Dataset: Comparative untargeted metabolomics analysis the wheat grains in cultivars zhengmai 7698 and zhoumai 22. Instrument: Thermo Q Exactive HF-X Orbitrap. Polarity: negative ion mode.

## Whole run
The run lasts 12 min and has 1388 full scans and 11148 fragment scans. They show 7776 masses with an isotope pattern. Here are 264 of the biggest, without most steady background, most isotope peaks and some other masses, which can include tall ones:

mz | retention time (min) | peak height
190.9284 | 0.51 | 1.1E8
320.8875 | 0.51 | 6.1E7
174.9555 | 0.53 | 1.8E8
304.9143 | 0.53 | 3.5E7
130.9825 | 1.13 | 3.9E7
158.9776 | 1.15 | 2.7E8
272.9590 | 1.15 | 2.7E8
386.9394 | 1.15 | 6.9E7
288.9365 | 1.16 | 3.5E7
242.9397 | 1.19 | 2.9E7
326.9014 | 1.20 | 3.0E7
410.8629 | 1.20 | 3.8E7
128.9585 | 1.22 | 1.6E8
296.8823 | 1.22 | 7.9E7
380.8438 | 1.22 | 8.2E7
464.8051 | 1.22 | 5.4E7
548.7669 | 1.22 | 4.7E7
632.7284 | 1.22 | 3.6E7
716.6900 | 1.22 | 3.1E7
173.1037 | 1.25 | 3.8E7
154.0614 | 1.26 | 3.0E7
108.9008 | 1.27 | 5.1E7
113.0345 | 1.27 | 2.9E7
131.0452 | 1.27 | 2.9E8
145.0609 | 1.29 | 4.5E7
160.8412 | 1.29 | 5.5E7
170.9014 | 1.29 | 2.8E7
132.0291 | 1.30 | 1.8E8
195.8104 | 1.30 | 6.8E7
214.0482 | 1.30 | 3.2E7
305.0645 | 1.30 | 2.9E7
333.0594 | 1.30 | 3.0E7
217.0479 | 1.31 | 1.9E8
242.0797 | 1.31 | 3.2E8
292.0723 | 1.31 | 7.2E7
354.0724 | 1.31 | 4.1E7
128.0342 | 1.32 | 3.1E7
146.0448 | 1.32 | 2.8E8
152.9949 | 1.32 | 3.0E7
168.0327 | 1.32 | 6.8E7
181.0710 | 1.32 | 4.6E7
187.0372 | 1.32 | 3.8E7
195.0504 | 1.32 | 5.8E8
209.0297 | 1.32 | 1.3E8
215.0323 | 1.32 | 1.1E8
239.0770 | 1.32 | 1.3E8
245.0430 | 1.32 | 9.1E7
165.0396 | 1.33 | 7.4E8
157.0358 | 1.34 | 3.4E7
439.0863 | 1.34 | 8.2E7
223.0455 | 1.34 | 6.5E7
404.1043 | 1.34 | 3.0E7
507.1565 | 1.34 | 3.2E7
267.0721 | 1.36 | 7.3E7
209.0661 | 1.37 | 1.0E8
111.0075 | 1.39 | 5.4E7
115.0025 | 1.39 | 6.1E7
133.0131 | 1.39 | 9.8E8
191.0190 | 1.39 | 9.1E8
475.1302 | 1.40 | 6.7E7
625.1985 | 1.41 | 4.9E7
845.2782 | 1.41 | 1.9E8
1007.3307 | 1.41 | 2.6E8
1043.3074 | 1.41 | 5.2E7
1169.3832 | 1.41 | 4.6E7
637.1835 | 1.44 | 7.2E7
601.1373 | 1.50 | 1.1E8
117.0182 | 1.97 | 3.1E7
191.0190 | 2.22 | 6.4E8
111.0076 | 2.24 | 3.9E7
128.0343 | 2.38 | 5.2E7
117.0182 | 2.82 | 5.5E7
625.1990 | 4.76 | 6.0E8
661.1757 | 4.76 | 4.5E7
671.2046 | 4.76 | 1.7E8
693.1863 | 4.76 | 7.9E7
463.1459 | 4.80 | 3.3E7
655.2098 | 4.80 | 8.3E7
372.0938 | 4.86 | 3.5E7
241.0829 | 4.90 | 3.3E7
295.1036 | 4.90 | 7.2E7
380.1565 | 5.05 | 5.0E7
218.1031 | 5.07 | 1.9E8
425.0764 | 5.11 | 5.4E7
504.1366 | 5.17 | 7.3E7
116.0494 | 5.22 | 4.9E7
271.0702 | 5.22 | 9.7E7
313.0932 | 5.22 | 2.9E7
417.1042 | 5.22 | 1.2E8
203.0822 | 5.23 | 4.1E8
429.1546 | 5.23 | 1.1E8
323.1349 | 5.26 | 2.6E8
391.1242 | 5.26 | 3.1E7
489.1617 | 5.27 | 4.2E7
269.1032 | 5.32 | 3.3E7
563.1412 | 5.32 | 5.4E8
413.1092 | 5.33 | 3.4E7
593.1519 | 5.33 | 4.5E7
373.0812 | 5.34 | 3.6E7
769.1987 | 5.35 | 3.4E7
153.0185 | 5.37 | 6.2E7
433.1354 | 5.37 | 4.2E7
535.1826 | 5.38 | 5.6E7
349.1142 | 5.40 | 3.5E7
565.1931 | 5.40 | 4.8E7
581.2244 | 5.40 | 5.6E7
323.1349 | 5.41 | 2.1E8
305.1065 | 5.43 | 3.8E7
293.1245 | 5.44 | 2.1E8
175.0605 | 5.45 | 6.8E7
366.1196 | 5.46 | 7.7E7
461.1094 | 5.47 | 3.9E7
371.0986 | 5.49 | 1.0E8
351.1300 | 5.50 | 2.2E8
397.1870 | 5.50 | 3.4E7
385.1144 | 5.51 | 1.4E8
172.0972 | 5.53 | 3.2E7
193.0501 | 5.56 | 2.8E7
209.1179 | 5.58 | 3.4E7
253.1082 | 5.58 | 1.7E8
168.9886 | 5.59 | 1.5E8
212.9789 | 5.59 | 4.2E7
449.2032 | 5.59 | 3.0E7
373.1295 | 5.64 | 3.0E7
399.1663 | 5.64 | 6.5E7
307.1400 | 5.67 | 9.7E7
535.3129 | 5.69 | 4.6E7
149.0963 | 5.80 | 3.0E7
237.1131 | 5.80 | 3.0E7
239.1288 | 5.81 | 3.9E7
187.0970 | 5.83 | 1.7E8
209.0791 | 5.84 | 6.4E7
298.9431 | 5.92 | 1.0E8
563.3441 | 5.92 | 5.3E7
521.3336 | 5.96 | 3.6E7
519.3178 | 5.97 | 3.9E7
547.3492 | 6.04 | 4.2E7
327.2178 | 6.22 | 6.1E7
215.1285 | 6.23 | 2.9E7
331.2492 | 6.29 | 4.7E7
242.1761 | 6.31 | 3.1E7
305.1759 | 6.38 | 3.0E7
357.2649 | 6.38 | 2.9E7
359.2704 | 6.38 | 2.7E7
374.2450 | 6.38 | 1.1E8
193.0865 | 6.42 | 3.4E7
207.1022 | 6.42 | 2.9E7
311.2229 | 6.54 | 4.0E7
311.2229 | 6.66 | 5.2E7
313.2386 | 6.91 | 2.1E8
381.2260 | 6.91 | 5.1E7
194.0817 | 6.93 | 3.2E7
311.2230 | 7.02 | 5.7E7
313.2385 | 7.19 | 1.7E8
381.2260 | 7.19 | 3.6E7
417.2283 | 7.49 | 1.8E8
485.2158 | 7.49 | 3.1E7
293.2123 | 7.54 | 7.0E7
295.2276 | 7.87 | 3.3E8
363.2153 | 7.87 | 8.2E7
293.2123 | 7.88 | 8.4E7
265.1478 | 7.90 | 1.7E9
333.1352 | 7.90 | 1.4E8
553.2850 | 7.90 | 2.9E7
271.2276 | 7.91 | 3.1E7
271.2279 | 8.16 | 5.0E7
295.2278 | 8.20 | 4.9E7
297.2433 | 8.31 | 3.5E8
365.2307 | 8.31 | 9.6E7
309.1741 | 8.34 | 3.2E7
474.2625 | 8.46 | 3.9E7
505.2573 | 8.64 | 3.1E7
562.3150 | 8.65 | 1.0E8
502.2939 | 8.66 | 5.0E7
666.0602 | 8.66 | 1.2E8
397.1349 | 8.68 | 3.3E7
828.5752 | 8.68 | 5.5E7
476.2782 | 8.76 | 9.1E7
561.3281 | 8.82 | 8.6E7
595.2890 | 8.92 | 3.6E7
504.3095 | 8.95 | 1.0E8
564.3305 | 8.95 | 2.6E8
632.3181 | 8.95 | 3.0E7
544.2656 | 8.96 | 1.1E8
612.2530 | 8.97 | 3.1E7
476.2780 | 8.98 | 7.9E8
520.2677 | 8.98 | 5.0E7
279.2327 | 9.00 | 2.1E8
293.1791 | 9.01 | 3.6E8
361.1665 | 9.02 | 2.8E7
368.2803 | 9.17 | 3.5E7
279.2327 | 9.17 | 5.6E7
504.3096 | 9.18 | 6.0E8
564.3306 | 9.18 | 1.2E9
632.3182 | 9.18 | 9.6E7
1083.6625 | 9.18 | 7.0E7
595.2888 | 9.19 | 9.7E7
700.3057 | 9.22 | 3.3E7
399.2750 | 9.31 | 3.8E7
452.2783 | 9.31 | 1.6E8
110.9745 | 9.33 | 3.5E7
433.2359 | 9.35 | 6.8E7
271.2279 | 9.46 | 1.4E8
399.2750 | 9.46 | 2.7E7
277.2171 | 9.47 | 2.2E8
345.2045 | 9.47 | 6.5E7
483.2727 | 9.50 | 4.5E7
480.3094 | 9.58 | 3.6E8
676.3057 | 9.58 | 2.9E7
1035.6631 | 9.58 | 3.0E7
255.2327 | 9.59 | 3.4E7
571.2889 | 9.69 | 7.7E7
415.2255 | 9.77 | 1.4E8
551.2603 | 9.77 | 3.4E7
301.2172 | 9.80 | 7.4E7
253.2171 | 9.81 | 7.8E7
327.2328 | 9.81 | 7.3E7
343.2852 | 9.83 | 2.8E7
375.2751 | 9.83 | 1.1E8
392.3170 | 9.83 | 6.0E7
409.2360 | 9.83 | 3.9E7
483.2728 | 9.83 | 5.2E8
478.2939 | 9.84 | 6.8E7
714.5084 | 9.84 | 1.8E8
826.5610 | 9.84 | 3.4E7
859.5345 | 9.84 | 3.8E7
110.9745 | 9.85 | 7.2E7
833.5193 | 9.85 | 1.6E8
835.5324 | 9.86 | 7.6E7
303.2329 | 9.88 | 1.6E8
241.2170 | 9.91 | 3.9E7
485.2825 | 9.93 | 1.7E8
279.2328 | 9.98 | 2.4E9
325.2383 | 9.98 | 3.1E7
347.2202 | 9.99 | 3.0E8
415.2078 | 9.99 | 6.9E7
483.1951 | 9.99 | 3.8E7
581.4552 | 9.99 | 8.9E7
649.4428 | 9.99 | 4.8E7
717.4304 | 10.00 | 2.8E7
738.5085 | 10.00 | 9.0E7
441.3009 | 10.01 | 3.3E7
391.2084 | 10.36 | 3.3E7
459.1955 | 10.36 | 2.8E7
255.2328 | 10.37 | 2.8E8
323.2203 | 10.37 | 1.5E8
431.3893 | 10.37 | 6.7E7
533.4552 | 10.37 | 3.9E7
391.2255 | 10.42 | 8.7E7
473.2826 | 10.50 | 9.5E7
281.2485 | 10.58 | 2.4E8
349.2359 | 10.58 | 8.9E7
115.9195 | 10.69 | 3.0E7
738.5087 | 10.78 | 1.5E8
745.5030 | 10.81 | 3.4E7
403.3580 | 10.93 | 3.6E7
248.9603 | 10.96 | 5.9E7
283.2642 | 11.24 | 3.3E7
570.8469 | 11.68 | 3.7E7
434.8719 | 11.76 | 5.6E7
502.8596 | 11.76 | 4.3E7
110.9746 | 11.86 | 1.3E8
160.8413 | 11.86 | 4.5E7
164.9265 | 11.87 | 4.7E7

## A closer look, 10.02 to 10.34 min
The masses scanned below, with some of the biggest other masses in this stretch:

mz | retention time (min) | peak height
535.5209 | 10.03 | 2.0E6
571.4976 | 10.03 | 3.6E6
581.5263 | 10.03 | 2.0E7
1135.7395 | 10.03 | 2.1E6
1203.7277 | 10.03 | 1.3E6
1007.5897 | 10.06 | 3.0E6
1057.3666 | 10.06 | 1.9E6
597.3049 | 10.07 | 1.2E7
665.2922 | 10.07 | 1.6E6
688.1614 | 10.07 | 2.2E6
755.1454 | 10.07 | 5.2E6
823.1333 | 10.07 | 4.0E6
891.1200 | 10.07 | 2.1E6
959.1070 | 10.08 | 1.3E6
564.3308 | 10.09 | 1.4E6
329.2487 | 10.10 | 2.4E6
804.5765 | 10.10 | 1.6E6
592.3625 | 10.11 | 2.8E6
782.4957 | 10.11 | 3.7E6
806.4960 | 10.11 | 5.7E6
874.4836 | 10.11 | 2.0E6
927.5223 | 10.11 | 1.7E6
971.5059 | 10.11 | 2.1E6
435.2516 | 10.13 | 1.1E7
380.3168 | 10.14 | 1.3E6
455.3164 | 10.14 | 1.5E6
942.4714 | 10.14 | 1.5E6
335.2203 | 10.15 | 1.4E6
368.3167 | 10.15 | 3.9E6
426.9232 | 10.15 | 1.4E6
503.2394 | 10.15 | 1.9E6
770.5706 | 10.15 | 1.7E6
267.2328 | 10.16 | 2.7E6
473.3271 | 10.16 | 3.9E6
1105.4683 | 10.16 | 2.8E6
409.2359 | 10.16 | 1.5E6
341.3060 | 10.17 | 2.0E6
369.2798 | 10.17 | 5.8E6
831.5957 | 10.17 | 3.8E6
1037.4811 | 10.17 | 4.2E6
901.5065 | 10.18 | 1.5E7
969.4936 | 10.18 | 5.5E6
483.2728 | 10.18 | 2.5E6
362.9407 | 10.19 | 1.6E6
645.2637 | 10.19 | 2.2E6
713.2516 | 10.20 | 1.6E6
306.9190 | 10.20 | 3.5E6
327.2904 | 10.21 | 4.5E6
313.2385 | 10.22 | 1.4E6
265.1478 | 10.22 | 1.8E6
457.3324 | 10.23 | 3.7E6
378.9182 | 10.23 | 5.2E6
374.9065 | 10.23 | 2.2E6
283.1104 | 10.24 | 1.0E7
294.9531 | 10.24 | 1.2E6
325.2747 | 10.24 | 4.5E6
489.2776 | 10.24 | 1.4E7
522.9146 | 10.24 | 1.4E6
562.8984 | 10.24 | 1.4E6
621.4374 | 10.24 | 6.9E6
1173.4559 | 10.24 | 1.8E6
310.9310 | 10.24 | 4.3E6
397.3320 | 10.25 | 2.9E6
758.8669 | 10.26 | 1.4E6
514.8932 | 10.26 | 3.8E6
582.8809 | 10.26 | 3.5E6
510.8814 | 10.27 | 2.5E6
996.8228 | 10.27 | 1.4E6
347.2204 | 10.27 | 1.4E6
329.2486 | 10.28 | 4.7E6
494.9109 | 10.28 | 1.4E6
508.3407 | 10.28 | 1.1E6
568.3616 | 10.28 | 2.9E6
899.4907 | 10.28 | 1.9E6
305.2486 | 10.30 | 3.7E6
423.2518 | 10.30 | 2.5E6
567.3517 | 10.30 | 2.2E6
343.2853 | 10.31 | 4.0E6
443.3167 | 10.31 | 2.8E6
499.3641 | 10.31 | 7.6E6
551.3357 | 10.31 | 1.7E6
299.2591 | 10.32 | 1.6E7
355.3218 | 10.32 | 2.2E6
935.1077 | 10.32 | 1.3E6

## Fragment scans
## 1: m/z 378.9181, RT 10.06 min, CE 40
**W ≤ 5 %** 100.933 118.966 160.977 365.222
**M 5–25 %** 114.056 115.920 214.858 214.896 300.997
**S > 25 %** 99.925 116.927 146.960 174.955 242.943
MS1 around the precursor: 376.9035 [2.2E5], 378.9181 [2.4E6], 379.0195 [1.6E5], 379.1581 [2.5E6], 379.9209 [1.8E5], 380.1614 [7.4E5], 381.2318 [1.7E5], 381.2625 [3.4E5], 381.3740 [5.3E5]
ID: Reads as inorganic or metal-containing ion. Estimated probability 0.80. The spectrum may be mixed.

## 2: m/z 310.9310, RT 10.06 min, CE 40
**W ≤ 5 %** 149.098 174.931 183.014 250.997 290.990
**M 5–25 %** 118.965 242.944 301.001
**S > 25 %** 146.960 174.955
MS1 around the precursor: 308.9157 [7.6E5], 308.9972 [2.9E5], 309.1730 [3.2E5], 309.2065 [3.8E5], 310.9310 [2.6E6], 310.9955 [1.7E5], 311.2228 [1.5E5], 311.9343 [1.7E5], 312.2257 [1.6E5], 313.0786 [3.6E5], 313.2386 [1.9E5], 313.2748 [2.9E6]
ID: Reads as inorganic or metal-containing ion. Estimated probability 0.80.

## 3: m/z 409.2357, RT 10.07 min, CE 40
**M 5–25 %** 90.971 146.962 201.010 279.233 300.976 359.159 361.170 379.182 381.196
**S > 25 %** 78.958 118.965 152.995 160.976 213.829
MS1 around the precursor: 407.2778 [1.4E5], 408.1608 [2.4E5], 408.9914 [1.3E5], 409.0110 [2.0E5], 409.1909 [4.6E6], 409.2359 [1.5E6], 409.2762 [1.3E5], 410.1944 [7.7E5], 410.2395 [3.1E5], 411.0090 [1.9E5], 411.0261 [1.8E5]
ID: Probably LPA 16:0, C19H39O7P, as [M-H]-. The spectrum may be mixed.

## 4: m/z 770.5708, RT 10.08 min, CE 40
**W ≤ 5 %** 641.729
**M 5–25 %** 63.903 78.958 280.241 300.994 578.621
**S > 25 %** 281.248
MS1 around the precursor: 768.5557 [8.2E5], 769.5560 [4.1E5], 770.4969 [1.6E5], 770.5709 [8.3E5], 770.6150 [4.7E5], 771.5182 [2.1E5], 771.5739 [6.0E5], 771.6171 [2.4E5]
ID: Tentative composition C43H81NO8P-.

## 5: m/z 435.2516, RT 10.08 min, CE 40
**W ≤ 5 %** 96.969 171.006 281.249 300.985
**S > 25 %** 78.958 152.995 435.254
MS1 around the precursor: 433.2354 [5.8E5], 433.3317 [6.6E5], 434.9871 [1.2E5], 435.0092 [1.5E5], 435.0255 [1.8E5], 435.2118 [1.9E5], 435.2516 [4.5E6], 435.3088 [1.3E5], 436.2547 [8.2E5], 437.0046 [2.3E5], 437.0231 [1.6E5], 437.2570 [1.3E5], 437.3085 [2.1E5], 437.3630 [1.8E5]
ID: C21H41O7P, seen as [M-H]-: LPA 18:1. Class: lysophosphatidic acid.
Annotated peaks:
171.006 = C3H8O6P-
152.995 = C3H6O5P-
96.969 = H2O4P-
78.958 = O3P-

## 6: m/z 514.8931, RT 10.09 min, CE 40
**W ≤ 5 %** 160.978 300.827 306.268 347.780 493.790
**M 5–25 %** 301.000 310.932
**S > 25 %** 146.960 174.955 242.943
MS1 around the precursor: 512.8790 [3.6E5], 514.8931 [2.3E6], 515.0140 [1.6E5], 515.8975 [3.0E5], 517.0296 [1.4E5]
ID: Reads as inorganic or metal-containing ion. A better scan would help confirm this. Estimated probability 0.78.

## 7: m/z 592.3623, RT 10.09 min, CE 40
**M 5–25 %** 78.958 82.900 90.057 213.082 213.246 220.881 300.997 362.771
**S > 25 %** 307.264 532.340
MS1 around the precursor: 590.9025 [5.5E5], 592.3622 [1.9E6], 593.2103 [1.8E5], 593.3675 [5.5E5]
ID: [M+HCOO]- of LPC 20:2, C28H54NO7P (rule-based lipid annotation). Double-bond position and branching are not determined.
Annotated peaks:
78.958 = O3P-

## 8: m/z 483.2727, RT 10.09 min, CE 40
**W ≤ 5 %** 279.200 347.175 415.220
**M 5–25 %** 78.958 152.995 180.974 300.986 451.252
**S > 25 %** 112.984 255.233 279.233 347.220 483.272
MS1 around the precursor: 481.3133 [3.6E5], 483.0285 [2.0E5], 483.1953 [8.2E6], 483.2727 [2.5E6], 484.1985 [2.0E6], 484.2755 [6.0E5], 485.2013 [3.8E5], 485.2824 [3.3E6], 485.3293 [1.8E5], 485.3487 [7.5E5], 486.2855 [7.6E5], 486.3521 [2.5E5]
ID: A weak lead: LPG 16:0, C22H45O9P, [M-H]-. The spectrum may be mixed.

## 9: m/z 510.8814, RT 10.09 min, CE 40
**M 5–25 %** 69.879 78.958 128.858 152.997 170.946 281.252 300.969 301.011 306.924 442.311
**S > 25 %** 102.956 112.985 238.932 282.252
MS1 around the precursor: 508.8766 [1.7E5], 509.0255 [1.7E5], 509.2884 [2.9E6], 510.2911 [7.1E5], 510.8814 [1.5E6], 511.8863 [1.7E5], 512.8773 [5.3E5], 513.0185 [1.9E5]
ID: Reads as inorganic or metal-containing ion. Estimated probability 0.80.

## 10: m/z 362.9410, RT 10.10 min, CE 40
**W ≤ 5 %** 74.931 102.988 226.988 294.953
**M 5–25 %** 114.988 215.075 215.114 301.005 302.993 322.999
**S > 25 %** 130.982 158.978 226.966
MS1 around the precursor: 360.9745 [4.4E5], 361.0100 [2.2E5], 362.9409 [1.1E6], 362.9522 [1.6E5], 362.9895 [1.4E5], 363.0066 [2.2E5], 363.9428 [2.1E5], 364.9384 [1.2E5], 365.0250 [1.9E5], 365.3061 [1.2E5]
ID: Reads as inorganic or metal-containing ion. Estimated probability 0.80.

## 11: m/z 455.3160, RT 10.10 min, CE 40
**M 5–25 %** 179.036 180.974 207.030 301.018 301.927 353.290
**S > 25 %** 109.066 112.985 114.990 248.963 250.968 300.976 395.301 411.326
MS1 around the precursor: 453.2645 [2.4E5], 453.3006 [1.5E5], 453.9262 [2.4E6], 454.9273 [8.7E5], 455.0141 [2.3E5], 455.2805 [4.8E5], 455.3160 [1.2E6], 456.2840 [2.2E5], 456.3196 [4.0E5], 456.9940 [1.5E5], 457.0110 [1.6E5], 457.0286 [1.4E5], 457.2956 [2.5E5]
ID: The ion is C29H43O4-. A better scan would help confirm this. Much of the strong signal is not assigned to this ion. The spectrum may be mixed.

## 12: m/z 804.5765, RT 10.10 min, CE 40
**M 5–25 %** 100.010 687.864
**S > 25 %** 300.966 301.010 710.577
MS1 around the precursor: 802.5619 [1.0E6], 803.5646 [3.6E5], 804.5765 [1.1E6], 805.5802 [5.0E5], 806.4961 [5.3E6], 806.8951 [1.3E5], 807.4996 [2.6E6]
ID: The ion is C43H83NO10P-.

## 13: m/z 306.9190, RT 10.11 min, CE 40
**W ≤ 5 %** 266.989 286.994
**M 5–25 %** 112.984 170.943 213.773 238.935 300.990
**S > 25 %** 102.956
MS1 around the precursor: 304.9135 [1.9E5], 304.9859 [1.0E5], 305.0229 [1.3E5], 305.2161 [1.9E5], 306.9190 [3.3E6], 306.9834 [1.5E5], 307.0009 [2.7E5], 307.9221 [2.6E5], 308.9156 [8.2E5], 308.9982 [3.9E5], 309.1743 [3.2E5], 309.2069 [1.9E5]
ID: Reads as inorganic or metal-containing ion. Estimated probability 0.80.

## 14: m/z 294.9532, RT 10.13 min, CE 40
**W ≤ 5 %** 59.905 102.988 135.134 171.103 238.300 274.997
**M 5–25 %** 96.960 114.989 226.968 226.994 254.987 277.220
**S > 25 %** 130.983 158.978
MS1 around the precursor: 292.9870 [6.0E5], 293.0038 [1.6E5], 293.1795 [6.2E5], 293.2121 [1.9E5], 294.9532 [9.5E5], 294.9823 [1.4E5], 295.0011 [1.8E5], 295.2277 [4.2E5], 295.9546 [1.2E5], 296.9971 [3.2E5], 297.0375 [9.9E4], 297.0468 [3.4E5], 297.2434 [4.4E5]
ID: Reads as inorganic or metal-containing ion. Estimated probability 0.80.

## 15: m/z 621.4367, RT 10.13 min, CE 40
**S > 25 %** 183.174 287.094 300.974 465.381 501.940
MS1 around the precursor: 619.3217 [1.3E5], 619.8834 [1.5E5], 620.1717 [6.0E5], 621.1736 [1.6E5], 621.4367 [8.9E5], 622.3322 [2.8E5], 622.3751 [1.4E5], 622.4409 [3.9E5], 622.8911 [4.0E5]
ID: The ion is C36H61O8-. A better scan would help confirm this. Much of the strong signal is not assigned to this ion.

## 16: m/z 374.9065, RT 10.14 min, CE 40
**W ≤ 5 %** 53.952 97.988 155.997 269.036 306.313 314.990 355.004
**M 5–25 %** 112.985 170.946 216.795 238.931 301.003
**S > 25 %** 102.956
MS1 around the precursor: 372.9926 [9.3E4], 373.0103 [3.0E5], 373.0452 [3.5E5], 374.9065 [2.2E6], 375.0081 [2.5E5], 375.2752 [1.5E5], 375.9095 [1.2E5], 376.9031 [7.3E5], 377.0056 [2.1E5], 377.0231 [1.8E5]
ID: Likely salt cluster ion: C5H5O10ClNa5-. Estimated probability 0.97.

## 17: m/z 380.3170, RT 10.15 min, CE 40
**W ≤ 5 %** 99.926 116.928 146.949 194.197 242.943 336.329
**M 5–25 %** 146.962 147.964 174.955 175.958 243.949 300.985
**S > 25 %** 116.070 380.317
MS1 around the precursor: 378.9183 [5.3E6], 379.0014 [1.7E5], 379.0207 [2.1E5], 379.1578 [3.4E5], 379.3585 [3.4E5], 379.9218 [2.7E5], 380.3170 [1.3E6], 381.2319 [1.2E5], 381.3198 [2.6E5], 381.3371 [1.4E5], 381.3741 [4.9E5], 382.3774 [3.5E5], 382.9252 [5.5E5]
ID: C23H42NO3-; most likely C23H43NO3 as [M-H]-. No structure assigned. Estimated probability 0.94. Likely class: Carboxylic acids and derivatives.
Annotated peaks:
380.317 = C23H42NO3- (precursor)
116.070 = C5H10NO2-

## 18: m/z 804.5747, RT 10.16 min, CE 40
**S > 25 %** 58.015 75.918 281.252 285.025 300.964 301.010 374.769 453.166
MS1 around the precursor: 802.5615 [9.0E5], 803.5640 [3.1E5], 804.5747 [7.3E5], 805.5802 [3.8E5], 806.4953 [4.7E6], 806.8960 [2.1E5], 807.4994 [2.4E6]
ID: Tentative composition C43H83NO10P-. Much of the strong signal is not assigned to this ion.

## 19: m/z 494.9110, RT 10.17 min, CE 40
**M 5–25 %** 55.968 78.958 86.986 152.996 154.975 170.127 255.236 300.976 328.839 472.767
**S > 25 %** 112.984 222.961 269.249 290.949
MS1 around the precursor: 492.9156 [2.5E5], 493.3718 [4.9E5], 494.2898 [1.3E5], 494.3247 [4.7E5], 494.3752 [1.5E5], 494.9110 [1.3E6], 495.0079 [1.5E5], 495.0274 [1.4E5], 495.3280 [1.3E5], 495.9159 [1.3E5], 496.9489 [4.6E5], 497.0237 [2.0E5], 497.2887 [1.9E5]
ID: Reads as inorganic or metal-containing ion. Estimated probability 0.80.

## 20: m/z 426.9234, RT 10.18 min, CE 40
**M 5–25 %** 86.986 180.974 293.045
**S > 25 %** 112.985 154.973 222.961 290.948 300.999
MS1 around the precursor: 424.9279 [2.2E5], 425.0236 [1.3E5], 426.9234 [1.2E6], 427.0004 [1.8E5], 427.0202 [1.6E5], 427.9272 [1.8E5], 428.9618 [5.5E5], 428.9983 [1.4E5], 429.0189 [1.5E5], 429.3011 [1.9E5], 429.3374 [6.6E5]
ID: Reads as inorganic or metal-containing ion. Estimated probability 0.80.

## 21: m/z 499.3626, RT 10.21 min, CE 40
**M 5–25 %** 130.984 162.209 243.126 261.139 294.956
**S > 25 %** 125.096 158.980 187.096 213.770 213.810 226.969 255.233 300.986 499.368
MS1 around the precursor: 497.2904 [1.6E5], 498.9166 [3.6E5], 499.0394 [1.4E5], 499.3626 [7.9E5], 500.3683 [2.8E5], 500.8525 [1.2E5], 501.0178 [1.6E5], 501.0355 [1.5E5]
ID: No annotation.

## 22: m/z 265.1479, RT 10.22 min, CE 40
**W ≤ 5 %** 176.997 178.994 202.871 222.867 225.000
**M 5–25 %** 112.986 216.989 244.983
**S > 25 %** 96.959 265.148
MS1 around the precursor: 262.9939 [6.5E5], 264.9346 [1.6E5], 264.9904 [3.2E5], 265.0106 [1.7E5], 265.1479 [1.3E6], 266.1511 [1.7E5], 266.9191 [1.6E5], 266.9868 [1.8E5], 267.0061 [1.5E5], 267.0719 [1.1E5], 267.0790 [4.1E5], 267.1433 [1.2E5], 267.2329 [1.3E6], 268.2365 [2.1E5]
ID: Formula candidates: C12H25O4S- 0.54. If right, neutral C12H26O4S, [M-H]-.

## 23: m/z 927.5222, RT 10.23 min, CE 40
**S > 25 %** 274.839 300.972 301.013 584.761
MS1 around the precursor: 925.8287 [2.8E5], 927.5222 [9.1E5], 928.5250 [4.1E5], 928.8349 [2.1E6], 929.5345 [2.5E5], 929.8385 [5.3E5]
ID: A weak lead: PI 36:3, C45H81O13P, [M-H+HCOONa]-. This ion alone may not settle the call. Estimated probability 0.57.
Annotated peaks:
300.972 = C8H7NaO9P-

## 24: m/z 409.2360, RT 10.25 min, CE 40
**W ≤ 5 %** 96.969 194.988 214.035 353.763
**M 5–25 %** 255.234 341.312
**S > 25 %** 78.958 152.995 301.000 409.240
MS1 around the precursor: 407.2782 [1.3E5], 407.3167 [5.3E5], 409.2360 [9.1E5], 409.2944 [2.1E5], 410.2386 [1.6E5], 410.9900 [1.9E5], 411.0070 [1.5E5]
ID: Probably LPA 16:0, C19H39O7P, as [M-H]-. Estimated probability 0.81.
Annotated peaks:
152.995 = C3H6O5P-
96.969 = H2O4P-
78.958 = O3P-

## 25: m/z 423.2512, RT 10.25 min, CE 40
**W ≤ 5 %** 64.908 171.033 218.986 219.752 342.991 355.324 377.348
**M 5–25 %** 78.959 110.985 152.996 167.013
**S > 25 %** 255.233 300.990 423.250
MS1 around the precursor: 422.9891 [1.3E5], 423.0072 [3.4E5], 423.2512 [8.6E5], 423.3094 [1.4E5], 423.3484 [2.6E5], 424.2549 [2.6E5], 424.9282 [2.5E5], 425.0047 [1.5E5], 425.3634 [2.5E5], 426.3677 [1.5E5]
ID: Tentative composition C20H40O7P-. This ion alone may not settle the call. The spectrum may be mixed.

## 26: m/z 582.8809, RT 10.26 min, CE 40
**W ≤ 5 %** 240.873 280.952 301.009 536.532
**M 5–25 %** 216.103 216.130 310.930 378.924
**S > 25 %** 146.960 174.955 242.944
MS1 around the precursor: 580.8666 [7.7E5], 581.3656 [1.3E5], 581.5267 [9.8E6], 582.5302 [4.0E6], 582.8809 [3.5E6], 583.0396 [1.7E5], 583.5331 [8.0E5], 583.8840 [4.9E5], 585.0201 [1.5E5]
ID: Reads as inorganic or metal-containing ion. Estimated probability 0.80. The spectrum may be mixed.

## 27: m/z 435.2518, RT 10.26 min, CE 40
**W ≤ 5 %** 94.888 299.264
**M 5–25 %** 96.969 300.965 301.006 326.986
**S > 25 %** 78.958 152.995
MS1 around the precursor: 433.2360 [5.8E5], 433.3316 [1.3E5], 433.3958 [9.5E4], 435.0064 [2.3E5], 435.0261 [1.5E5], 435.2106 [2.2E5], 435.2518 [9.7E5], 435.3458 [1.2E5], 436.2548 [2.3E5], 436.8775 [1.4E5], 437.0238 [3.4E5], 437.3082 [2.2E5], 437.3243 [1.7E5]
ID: C21H40O7P-; most likely C21H41O7P as [M-H]-. No structure assigned. Estimated probability 0.98. Likely class: Glycerophospholipids.
Annotated peaks:
152.995 = C3H6O5P-
96.969 = H2O4P-
78.958 = O3P-

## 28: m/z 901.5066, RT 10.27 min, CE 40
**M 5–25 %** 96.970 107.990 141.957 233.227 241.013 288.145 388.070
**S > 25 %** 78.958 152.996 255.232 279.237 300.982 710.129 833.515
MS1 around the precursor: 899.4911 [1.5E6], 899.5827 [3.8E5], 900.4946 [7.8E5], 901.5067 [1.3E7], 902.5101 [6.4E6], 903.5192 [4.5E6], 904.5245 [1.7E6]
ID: A weak lead: PI 34:2, C43H79O13P, [M-H+HCOONa]-. This ion alone may not settle the call. Estimated probability 0.69.
Annotated peaks:
833.515 = C43H78O13P- (loss of CHNaO2)
233.227 = C17H29-
96.970 = H2O4P-
78.958 = O3P-

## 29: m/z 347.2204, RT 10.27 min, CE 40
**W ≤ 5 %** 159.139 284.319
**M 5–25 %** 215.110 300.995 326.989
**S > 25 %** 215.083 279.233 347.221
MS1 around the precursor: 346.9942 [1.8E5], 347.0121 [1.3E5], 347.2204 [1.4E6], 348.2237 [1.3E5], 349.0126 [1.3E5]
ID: Tentative composition C21H31O4-.

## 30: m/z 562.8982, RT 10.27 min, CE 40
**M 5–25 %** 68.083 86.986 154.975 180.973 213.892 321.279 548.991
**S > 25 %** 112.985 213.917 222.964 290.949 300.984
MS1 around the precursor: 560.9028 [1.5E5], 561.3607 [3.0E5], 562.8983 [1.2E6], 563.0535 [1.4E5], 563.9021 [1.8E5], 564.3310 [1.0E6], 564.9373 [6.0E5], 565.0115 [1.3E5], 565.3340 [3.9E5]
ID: Reads as inorganic or metal-containing ion. Estimated probability 0.65.

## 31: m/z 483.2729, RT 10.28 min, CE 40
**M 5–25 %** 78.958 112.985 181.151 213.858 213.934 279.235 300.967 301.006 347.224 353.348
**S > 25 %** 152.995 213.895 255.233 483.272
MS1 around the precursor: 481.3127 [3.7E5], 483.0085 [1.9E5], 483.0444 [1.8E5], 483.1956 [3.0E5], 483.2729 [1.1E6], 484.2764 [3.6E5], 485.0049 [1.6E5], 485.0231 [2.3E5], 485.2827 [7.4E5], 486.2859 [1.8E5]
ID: The ion is C22H44O9P-.

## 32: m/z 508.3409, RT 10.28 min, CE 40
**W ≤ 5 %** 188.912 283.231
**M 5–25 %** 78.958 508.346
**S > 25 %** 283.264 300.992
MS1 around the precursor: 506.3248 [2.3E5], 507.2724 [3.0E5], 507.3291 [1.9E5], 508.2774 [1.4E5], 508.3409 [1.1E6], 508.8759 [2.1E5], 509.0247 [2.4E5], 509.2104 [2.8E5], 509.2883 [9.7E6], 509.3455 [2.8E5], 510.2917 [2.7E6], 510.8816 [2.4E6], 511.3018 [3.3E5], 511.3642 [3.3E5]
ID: Tentative composition C25H51NO7P-. This ion alone may not settle the call.

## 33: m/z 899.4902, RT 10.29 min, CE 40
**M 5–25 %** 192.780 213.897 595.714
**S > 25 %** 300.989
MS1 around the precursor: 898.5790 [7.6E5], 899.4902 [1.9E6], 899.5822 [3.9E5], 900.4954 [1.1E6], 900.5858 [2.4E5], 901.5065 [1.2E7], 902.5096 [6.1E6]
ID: Probably PI 34:3, C43H77O13P, as [M-H+HCOONa]-. This ion alone may not settle the call. Estimated probability 0.76.

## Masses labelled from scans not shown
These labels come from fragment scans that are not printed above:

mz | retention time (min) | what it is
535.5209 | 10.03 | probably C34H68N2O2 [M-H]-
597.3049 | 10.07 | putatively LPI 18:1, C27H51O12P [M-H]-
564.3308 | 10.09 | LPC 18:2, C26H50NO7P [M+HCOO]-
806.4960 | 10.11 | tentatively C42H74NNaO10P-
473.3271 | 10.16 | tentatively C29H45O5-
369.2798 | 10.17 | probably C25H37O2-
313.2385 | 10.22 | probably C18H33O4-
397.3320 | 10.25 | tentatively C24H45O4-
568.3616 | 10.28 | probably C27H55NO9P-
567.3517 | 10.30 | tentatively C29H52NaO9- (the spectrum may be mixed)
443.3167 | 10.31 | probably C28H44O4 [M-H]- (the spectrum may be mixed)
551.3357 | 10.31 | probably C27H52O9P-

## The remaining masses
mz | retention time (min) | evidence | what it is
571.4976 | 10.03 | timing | probably [M+Cl]- of the molecule that gives 535.5209 (C34H68N2O2)
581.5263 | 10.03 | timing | probably [M+HCOO]- of the molecule that gives 535.5209 (C34H68N2O2)
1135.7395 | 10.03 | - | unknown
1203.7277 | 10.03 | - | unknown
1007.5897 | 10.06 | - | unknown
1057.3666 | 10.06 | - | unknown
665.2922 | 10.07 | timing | probably [M-H+HCOONa]- of the molecule that gives 597.3049 (putatively LPI 18:1)
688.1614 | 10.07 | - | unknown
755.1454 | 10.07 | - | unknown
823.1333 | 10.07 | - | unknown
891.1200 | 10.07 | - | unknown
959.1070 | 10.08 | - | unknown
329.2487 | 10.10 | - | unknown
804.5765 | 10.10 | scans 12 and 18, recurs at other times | probably C43H83NO10P- (perhaps background, or a peak's tail)
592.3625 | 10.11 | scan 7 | LPC 20:2, C28H54NO7P [M+HCOO]-
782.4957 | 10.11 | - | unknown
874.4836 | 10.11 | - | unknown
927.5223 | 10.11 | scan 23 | tentatively PI 36:3, C45H81O13P [M-H+HCOONa]-
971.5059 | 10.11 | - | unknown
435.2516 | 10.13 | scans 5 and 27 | putatively LPA 18:1, C21H41O7P [M-H]-
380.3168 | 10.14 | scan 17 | probably C23H43NO3 [M-H]-
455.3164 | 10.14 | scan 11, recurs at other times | probably C29H43O4- (the spectrum may be mixed) (perhaps background, or a peak's tail)
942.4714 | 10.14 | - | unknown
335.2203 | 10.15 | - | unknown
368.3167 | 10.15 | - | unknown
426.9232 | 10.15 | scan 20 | probably an inorganic or metal-containing ion
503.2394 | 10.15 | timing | probably [M-H+HCOONa]- of the molecule that gives 435.2516 (putatively LPA 18:1)
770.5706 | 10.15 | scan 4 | tentatively C43H81NO8P-
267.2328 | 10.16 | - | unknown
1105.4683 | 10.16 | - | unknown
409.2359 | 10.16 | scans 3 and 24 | likely LPA 16:0, C19H39O7P [M-H]- (the spectrum may be mixed)
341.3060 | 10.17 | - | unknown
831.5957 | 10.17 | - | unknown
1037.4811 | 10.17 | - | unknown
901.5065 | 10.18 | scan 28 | tentatively PI 34:2, C43H79O13P [M-H+HCOONa]-
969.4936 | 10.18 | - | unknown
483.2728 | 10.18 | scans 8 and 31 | tentatively LPG 16:0, C22H45O9P [M-H]- (the spectrum may be mixed)
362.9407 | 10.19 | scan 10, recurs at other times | probably an inorganic or metal-containing ion (perhaps background, or a peak's tail)
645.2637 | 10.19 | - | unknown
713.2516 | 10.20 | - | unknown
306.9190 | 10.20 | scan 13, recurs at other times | probably an inorganic or metal-containing ion (perhaps background, or a peak's tail)
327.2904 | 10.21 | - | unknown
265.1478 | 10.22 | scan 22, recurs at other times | unknown (perhaps background, or a peak's tail)
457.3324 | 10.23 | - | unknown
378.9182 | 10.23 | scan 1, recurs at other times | probably an inorganic or metal-containing ion (perhaps background, or a peak's tail)
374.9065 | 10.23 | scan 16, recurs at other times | probably a salt cluster ion (perhaps background, or a peak's tail)
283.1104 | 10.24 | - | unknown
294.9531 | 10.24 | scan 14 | probably an inorganic or metal-containing ion
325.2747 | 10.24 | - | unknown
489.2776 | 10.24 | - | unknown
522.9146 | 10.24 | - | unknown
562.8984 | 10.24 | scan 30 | probably an inorganic or metal-containing ion
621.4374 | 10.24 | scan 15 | probably C36H61O8- (the spectrum may be mixed)
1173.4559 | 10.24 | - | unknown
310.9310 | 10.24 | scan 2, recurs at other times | probably an inorganic or metal-containing ion (perhaps background, or a peak's tail)
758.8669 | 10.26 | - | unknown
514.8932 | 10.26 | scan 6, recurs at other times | probably an inorganic or metal-containing ion (perhaps background, or a peak's tail)
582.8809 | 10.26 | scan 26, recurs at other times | probably an inorganic or metal-containing ion (perhaps background, or a peak's tail)
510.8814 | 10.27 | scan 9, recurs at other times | probably an inorganic or metal-containing ion (perhaps background, or a peak's tail)
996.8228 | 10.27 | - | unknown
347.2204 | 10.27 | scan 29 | tentatively C21H31O4-
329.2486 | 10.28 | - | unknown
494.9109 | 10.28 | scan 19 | probably an inorganic or metal-containing ion
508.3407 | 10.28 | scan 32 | tentatively C25H51NO7P-
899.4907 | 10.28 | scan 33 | likely PI 34:3, C43H77O13P [M-H+HCOONa]-
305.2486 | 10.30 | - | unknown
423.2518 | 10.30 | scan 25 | tentatively C20H40O7P- (the spectrum may be mixed)
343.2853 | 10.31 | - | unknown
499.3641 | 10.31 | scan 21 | unknown
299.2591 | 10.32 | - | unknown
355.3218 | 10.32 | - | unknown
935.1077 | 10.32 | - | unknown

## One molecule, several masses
- At 10.03 min, 3 masses probably come from one molecule, C34H68N2O2: 535.5209 [M-H]-, 581.5263 [M+HCOO]- and 571.4976 [M+Cl]-.
- At 10.07 min, 2 masses probably come from one molecule, putatively LPI 18:1 (C27H51O12P): 597.3049 [M-H]- and 665.2922 [M-H+HCOONa]-.
- At 10.13 min, 2 masses probably come from one molecule, putatively LPA 18:1 (C21H41O7P): 435.2516 [M-H]- and 503.2394 [M-H+HCOONa]-.